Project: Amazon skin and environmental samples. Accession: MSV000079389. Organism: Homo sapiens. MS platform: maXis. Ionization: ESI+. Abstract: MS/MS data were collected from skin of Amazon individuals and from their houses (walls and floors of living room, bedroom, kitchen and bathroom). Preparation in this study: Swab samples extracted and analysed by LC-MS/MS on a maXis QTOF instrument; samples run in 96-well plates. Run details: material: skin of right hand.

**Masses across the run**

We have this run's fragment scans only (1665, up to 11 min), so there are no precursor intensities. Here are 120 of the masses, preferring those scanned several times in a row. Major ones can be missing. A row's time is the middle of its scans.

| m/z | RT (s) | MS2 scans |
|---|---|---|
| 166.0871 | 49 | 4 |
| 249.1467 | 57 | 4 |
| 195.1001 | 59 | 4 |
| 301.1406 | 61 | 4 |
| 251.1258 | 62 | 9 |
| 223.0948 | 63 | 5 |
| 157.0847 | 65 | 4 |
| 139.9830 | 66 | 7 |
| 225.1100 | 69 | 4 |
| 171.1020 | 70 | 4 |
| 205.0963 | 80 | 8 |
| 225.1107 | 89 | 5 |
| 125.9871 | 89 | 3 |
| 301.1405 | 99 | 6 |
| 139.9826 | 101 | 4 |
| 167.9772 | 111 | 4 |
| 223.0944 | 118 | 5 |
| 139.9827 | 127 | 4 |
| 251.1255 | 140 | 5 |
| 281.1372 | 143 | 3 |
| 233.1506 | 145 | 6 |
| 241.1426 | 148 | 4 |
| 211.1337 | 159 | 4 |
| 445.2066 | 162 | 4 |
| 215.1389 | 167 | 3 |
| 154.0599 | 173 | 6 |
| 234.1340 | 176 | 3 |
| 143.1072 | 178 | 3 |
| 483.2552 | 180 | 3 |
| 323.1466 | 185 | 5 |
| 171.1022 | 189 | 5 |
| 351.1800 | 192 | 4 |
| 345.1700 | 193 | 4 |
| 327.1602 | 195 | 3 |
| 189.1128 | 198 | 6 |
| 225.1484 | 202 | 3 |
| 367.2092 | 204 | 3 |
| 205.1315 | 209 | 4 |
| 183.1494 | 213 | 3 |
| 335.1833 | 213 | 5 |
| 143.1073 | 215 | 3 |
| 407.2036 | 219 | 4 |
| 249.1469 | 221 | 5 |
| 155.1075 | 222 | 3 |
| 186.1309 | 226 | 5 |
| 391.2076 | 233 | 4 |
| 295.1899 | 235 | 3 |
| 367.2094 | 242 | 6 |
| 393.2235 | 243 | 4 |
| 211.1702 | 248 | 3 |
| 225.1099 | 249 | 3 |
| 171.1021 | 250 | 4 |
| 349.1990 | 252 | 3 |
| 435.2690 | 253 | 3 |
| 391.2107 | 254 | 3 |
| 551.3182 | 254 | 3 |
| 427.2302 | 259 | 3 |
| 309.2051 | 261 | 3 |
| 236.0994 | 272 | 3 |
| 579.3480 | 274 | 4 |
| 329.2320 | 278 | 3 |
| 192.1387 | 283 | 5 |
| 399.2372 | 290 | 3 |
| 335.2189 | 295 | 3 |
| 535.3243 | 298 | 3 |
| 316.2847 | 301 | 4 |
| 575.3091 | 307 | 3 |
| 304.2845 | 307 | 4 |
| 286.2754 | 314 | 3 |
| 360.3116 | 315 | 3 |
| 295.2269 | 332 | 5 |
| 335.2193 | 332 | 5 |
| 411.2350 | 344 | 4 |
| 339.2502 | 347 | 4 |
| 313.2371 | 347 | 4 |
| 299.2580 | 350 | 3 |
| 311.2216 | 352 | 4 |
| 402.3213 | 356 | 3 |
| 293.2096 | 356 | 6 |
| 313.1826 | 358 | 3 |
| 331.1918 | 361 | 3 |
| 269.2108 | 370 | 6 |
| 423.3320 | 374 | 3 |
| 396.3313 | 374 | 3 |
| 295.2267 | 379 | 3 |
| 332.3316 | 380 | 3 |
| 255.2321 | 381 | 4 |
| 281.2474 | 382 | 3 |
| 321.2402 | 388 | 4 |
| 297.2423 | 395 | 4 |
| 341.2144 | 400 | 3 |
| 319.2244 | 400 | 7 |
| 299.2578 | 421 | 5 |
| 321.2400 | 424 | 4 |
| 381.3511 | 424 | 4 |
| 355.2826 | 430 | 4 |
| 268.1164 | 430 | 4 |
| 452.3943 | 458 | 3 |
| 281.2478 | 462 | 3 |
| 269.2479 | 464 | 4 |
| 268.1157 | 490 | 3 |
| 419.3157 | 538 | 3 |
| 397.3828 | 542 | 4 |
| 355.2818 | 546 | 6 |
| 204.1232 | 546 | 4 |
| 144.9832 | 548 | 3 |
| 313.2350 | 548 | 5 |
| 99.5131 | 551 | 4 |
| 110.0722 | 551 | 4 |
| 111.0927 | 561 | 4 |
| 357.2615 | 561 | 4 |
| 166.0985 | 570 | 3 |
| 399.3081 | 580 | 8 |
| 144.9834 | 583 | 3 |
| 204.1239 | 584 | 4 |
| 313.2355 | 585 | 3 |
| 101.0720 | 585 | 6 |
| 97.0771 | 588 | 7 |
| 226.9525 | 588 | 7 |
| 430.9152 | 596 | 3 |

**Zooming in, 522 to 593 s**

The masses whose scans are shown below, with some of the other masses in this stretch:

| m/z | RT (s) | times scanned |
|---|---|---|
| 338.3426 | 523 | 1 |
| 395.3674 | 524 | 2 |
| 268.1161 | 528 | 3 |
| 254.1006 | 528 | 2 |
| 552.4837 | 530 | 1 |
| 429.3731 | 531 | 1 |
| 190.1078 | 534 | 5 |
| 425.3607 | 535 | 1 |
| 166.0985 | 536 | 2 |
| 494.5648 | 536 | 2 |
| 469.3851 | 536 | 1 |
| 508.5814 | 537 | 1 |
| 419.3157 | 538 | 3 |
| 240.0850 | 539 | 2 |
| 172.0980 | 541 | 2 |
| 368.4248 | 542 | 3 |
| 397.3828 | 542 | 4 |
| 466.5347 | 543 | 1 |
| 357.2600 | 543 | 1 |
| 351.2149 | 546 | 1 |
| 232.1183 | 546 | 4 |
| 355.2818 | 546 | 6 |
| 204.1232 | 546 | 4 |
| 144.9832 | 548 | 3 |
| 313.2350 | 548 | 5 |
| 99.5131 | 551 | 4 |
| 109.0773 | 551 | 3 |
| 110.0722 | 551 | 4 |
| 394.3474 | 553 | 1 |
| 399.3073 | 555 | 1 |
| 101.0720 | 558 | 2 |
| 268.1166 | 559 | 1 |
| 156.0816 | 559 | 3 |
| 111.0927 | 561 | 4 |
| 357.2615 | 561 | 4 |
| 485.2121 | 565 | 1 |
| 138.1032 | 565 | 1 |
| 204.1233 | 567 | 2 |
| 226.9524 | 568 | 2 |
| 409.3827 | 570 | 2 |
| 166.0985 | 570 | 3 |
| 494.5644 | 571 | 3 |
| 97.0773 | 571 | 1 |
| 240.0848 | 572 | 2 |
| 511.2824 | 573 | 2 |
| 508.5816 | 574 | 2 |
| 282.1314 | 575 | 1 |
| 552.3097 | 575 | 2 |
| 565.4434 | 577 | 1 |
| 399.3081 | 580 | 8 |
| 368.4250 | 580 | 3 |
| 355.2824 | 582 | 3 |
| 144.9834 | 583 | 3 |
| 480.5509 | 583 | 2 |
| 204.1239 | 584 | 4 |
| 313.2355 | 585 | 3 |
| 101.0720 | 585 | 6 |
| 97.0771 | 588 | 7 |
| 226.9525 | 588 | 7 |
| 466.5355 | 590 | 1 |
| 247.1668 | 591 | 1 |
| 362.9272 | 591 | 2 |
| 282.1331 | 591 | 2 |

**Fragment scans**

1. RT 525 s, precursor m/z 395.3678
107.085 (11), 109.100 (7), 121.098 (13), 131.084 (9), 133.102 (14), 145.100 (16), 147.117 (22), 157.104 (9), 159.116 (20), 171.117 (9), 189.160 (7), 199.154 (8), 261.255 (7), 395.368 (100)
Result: Ion formula C29H47+; adduct and structure open.

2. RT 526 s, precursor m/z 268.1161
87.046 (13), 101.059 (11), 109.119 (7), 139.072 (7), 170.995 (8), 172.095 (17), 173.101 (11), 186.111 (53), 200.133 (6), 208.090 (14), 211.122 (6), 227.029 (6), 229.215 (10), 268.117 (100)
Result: Likely formula C11H19NO5 ([M+Na]+, ion C11H19NNaO5+). Estimated probability 0.79. Class: Carboxylic acids and derivatives.
Peak assignments: 268.117 C11H19NNaO5+ precursor; 186.111 C9H16NO3+ (loss of C2H3NaO2); 172.095 C6H15NNaO3+ (loss of C5H4O2); 139.072 C6H12NaO2+; 101.059 C5H9O2+
Structure candidates for C11H19NO5 [M+Na]+, most likely first: CC(=O)OCCCN(CCOC(C)=O)C(C)=O (in silico): 11%; CC(=O)OCCN1CCC(O)C1COC(C)=O: 5%; not listed: 84%

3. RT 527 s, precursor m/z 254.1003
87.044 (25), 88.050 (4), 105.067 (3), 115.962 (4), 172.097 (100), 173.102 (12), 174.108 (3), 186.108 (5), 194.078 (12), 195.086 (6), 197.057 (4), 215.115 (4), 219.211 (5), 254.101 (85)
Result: [M+Na]+ of C10H17NO5; best candidate, uncertain: 2-[acetyl(2-acetyloxyethyl)amino]ethyl acetate, CC(=O)OCCN(CCOC(C)=O)C(C)=O. Estimated probability 0.61.
Peak assignments: 254.101 C10H17NNaO5+ precursor; 194.078 C8H13NNaO3+ (loss of C2H4O2); 172.097 C8H14NO3+ (loss of C2H3NaO2); 87.044 C4H7O2+
Structure candidates for C10H17NO5 [M+Na]+, most likely first: 2-[acetyl(2-acetyloxyethyl)amino]ethyl acetate, CC(=O)OCCN(CCOC(C)=O)C(C)=O: 61%; not listed: 39%

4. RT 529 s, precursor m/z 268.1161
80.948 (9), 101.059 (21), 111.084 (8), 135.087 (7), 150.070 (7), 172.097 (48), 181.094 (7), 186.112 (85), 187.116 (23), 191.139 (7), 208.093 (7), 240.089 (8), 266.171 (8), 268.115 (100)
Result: Likely formula C11H19NO5 ([M+Na]+, ion C11H19NNaO5+). This scan alone may not settle the call. Estimated probability 0.73.
Peak assignments: 268.115 C11H19NNaO5+ precursor; 186.112 C9H16NO3+ (loss of C2H3NaO2); 172.097 C8H14NO3+ (loss of C3H5NaO2); 101.059 C5H9O2+
Structure candidates for C11H19NO5 [M+Na]+, most likely first: CC(=O)OCCCN(CCOC(C)=O)C(C)=O (in silico): 8%; CC(=O)OCCN1CCC(O)C1COC(C)=O: 4%; not listed: 88%

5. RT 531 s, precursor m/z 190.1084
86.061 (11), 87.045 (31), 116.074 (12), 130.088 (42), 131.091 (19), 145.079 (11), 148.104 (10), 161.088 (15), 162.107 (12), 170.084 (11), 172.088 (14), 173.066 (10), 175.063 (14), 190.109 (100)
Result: Ion formula C8H16NO4+; adduct and structure open. This scan alone may not settle the call. Some main peaks are unassigned, so the spectrum may be mixed.

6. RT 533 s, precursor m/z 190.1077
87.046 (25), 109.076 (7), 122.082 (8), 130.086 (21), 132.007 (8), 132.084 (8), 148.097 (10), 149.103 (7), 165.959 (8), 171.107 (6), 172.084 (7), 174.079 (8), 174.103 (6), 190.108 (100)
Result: Ion formula C8H16NO4+; adduct and structure open.

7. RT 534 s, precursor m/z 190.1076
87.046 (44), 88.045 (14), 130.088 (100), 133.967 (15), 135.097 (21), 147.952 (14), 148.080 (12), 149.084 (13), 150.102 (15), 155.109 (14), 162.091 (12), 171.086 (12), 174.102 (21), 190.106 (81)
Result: No confident formula. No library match.

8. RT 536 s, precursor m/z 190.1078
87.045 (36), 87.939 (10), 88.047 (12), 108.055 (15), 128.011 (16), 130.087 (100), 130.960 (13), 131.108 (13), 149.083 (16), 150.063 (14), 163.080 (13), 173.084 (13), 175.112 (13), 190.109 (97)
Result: Mass differences fit C2H4O2 to 130.087. By mass alone: 130.087 C6H12NO2+, 108.055 C5H6N3+. No confident formula. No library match.

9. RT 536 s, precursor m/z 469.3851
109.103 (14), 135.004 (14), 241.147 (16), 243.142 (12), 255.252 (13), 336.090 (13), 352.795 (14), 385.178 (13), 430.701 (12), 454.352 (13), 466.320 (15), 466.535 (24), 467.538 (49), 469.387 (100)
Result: Best ion formula, uncertain: C26H54NaO5+. Another ion of the same compound would help confirm this. Some main peaks are unassigned, so the spectrum may be mixed.

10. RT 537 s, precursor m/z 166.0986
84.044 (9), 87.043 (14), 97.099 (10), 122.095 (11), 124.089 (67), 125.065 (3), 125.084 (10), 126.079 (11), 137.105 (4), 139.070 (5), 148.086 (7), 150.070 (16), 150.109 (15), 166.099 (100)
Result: By mass alone: 148.086 C8H10N3+, 84.044 C4H6NO+. Candidate ion formulas, none certain: C8H12N3O+ 0.49. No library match.

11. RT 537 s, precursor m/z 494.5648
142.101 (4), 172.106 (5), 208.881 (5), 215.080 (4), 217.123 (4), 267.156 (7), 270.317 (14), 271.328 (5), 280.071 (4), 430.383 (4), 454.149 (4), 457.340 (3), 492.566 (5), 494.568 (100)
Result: Best ion formula, uncertain: C34H72N+. This scan alone may not settle the call.

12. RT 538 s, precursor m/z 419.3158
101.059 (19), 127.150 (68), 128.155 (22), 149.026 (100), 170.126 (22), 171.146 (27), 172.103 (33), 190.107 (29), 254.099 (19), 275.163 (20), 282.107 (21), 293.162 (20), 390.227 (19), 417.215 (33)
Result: Best ion formula, uncertain: C26H43O4+. Some main peaks are unassigned, so the spectrum may be mixed.

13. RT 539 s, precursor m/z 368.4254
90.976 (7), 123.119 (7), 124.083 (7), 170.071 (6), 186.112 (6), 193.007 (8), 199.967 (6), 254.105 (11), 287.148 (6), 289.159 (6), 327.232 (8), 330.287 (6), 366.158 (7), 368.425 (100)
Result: Best ion formula, uncertain: C25H54N+.

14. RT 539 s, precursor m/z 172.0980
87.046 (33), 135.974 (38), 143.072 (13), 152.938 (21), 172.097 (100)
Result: Best ion formula, uncertain: C8H14NO3+. This scan alone may not settle the call.

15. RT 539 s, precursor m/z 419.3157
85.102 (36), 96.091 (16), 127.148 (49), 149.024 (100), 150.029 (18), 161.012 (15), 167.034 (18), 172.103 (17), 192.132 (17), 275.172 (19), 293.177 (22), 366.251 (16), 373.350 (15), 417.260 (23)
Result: Ion formula C26H43O4+; adduct and structure open. Some main peaks are unassigned, so the spectrum may be mixed.

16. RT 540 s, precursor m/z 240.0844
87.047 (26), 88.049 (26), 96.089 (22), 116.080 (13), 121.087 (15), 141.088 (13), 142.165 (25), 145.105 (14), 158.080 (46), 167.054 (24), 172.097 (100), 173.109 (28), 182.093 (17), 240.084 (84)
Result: Best ion formula, uncertain: C9H15NNaO5+. Another ion of the same compound would help confirm this.

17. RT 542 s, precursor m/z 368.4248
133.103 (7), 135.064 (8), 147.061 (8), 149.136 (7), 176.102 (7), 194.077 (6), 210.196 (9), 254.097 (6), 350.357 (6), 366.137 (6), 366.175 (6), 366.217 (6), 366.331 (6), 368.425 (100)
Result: Best ion formula, uncertain: C25H54N+.

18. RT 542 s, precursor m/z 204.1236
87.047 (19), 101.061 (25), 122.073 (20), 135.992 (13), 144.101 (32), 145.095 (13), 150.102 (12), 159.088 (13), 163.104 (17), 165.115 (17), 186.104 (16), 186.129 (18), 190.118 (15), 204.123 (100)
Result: Best ion formula, uncertain: C9H18NO4+.

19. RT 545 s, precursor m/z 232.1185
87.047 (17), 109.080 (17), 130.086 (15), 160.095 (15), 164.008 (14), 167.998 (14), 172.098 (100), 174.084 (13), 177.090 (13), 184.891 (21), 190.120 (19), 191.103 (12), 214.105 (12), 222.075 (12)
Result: Best ion formula, uncertain: C10H18NO5+.

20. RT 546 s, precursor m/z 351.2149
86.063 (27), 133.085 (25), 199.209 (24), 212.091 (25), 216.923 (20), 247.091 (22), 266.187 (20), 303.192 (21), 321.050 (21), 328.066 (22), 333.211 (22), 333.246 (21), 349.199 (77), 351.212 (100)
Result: No confident formula. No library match.

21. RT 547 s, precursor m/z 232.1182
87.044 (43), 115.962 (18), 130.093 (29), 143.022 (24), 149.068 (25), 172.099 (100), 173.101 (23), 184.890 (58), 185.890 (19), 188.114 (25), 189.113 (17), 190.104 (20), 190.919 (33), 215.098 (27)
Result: Best ion formula, uncertain: C10H18NO5+. This scan alone may not settle the call. Some main peaks are unassigned, so the spectrum may be mixed.

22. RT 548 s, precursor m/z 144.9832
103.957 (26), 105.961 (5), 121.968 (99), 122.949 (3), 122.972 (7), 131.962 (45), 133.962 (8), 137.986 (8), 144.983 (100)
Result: Reads as inorganic or metal-containing ion. Estimated probability 0.80.

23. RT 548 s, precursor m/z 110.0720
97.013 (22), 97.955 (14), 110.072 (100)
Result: Best ion formula, uncertain: C5H8N3+. This scan alone may not settle the call.

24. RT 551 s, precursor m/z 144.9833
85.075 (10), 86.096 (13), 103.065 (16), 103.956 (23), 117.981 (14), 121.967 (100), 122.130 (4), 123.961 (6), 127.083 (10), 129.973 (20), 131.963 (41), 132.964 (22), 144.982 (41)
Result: Likely iron adduct ion: FeC3H7NO2+. Estimated probability 0.95.

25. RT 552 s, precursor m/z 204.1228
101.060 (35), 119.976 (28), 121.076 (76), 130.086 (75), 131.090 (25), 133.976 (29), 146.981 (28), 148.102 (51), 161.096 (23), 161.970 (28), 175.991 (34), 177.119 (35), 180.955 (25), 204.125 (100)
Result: By mass alone: 121.076 C7H9N2+, 101.060 C5H9O2+. No confident formula. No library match.

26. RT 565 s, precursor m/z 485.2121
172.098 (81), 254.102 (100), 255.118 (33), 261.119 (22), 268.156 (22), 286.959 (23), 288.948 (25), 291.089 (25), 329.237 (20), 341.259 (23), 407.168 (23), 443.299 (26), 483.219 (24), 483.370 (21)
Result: By mass alone: 172.098 C8H14NO3+. No confident formula. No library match.

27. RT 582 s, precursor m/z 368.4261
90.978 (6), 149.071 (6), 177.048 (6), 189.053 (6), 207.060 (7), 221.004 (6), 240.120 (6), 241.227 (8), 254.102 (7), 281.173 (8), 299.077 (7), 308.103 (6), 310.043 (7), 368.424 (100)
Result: Best ion formula, uncertain: C25H54N+.

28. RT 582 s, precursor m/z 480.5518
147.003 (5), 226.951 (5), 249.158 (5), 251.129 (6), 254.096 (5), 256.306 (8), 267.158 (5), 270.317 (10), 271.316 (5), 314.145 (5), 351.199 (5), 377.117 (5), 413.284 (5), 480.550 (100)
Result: Best ion formula, uncertain: C33H70N+.

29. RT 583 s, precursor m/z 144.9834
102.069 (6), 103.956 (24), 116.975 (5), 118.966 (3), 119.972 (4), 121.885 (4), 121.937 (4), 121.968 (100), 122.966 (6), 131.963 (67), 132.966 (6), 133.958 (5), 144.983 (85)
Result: Reads as inorganic or metal-containing ion. Estimated probability 0.80.

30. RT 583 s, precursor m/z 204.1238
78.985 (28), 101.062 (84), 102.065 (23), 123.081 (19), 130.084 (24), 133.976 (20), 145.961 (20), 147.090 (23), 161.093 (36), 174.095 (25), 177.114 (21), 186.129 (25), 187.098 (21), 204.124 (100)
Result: Best ion formula, uncertain: C9H18NO4+. This scan alone may not settle the call.

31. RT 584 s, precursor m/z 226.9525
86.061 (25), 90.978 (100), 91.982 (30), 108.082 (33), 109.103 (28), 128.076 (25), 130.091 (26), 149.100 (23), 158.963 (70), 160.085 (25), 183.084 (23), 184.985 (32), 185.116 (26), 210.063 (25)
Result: No confident formula. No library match.

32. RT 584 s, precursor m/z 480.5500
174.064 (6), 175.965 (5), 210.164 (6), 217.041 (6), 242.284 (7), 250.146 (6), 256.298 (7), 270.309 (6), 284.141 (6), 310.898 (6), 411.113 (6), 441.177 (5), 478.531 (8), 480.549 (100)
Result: Best ion formula, uncertain: C33H70N+.

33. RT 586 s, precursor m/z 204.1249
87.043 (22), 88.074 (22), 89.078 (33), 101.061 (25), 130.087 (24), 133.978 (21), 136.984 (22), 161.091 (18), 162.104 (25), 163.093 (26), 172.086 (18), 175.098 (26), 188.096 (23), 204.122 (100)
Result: By mass alone: 172.086 C10H10N3+, 130.087 C6H12NO2+, 101.061 C5H9O2+. No confident formula. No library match.

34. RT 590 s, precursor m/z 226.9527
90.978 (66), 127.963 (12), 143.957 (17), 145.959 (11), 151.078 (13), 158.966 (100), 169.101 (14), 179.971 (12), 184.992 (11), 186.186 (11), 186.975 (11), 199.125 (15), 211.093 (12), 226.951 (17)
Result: Reads as salt cluster ion. This scan alone may not settle the call. Estimated probability 0.93.

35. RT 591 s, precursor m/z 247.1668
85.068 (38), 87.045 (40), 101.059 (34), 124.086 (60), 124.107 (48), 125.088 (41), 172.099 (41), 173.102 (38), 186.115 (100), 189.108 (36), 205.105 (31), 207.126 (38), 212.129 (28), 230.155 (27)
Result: The ion at 124.086 would be the monomer if this is a proton-bound dimer. Mass differences fit H2O + NH3 to 212.129. No confident formula. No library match.

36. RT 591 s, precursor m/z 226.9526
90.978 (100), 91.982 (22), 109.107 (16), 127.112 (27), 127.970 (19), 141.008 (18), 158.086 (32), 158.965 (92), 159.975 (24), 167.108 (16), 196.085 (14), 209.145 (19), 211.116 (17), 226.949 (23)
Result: Reads as salt cluster ion. This scan alone may not settle the call. Estimated probability 0.93.

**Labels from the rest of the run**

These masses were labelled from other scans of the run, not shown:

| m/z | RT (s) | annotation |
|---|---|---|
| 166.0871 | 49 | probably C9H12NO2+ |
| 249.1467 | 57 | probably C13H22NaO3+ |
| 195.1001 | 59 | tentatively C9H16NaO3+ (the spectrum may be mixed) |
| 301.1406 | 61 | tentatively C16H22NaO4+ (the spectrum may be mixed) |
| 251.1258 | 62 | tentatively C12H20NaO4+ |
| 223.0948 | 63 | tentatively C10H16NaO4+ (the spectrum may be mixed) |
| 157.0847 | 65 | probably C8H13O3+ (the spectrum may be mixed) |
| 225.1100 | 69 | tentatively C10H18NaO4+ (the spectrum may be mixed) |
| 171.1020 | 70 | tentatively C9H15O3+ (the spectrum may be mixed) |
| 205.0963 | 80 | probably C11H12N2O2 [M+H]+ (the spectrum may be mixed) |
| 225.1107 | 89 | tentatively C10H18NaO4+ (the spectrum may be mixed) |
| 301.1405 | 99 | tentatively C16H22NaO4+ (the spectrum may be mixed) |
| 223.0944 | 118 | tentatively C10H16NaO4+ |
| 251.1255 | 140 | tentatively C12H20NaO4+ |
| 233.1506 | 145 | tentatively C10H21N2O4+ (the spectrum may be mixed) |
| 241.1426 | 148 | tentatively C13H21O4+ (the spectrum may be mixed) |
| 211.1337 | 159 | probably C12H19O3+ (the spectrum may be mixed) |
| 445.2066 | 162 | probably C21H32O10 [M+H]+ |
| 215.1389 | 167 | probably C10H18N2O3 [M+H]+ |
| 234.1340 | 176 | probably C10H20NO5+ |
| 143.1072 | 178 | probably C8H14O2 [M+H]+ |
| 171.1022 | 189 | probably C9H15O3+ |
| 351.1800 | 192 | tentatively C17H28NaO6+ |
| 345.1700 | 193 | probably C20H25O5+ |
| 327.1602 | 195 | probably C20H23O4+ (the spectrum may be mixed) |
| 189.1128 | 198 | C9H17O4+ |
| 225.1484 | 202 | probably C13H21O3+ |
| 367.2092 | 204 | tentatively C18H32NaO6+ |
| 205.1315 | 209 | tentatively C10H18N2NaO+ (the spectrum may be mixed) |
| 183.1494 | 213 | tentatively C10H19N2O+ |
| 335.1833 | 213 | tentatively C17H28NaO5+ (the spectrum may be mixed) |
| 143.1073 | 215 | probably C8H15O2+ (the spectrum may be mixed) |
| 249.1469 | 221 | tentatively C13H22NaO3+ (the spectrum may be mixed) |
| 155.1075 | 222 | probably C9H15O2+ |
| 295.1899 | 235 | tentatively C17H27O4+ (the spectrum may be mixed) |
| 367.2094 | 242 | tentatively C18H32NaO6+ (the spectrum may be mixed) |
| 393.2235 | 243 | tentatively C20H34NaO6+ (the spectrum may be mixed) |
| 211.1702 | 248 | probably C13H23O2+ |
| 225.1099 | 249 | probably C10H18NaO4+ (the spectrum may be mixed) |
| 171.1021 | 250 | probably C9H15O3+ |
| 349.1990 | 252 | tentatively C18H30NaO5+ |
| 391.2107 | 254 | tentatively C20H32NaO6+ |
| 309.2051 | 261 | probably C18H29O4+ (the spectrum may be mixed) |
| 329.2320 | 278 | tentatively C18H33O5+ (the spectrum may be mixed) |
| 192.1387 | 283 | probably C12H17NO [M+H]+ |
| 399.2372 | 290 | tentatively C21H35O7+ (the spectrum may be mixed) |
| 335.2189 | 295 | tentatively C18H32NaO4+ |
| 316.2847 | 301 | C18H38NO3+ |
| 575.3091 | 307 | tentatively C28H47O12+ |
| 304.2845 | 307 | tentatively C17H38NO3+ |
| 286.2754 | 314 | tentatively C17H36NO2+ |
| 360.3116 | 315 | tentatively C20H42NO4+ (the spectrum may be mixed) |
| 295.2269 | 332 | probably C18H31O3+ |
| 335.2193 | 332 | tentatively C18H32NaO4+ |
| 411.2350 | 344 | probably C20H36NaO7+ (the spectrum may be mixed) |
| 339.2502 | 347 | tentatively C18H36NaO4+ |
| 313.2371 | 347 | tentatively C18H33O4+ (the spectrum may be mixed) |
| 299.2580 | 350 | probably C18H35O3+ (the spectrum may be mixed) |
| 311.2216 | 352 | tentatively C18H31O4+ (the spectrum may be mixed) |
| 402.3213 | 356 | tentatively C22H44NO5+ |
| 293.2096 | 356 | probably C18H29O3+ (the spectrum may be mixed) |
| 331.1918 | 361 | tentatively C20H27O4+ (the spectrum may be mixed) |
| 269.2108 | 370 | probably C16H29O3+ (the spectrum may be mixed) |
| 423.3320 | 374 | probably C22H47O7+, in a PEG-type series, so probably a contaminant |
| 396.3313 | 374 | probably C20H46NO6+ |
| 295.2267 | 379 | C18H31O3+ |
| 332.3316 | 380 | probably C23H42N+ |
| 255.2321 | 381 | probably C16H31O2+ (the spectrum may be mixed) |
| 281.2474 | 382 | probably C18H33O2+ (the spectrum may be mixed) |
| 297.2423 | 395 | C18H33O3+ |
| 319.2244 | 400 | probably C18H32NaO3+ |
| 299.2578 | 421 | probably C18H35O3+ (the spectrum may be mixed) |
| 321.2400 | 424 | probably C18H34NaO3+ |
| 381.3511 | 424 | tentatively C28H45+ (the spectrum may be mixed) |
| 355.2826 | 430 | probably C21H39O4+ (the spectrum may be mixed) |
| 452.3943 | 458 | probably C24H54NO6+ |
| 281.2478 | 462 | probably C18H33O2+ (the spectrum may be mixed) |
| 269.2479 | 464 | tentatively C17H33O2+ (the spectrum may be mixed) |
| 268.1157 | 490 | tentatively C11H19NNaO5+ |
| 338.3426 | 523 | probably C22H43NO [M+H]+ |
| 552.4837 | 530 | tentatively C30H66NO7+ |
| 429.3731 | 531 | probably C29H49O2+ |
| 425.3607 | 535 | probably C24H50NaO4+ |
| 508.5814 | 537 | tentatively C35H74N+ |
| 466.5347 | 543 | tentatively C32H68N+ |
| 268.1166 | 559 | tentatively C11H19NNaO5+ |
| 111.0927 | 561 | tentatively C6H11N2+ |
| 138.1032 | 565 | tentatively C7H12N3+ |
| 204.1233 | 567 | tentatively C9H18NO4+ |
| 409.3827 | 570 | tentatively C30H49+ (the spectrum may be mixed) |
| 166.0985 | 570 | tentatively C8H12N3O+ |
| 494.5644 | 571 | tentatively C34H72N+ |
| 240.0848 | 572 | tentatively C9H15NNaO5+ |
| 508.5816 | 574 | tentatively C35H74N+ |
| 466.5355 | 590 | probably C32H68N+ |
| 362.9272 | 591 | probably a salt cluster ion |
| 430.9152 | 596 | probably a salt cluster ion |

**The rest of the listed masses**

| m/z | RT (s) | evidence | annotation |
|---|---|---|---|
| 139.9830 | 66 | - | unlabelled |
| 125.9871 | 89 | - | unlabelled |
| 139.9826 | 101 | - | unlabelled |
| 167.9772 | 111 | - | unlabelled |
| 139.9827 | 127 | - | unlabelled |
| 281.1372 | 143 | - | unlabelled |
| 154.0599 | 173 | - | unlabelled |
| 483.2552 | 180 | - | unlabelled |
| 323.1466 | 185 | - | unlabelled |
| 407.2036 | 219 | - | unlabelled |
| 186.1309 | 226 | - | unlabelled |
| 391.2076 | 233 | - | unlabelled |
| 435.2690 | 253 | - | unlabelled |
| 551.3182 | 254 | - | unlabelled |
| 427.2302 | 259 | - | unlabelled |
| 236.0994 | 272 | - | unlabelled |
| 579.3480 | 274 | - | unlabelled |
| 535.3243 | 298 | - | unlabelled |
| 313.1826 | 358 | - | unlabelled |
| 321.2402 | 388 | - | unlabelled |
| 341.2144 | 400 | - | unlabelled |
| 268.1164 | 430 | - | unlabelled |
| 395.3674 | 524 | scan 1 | probably C29H47+ |
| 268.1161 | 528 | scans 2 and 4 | probably C11H19NO5 [M+Na]+ |
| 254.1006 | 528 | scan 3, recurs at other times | tentatively 2-[acetyl(2-acetyloxyethyl)amino]ethyl acetate, C10H17NO5 [M+Na]+, usually a lab contaminant (perhaps background, or a peak's tail) |
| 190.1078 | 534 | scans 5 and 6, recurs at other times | probably C8H16NO4+ (the spectrum may be mixed) (perhaps background, or a peak's tail) |
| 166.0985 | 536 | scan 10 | unlabelled |
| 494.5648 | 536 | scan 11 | tentatively C34H72N+ |
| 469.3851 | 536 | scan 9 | tentatively C26H54NaO5+ (the spectrum may be mixed) |
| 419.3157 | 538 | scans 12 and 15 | tentatively C26H43O4+ (the spectrum may be mixed) |
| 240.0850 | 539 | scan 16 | tentatively C9H15NNaO5+ |
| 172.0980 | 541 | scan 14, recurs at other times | tentatively C8H14NO3+ (perhaps background, or a peak's tail) |
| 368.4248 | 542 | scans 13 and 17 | tentatively C25H54N+ |
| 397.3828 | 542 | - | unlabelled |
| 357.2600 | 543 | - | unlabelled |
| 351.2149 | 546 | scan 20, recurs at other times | unlabelled (perhaps background, or a peak's tail) |
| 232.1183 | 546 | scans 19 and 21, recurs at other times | tentatively C10H18NO5+ (perhaps background, or a peak's tail) |
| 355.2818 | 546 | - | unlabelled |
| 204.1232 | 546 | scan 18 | tentatively C9H18NO4+ |
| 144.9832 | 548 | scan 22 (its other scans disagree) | probably an inorganic or metal-containing ion |
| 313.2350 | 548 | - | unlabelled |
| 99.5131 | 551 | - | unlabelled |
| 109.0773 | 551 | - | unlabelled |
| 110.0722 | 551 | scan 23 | tentatively C5H8N3+ |
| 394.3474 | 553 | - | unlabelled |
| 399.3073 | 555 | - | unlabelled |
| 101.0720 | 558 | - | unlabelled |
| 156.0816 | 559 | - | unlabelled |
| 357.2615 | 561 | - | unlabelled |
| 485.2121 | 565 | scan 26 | unlabelled |
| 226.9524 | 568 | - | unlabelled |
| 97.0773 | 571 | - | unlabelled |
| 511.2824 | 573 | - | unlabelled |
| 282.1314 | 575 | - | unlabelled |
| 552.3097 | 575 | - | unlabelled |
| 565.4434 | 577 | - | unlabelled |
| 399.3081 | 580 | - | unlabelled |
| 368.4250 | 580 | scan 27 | tentatively C25H54N+ |
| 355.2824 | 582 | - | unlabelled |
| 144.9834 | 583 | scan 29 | probably an inorganic or metal-containing ion |
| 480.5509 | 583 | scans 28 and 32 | tentatively C33H70N+ |
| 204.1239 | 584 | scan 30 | tentatively C9H18NO4+ |
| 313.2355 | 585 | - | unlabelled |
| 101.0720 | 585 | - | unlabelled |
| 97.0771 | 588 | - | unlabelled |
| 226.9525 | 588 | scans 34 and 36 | probably a salt cluster ion |
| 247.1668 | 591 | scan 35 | unlabelled |
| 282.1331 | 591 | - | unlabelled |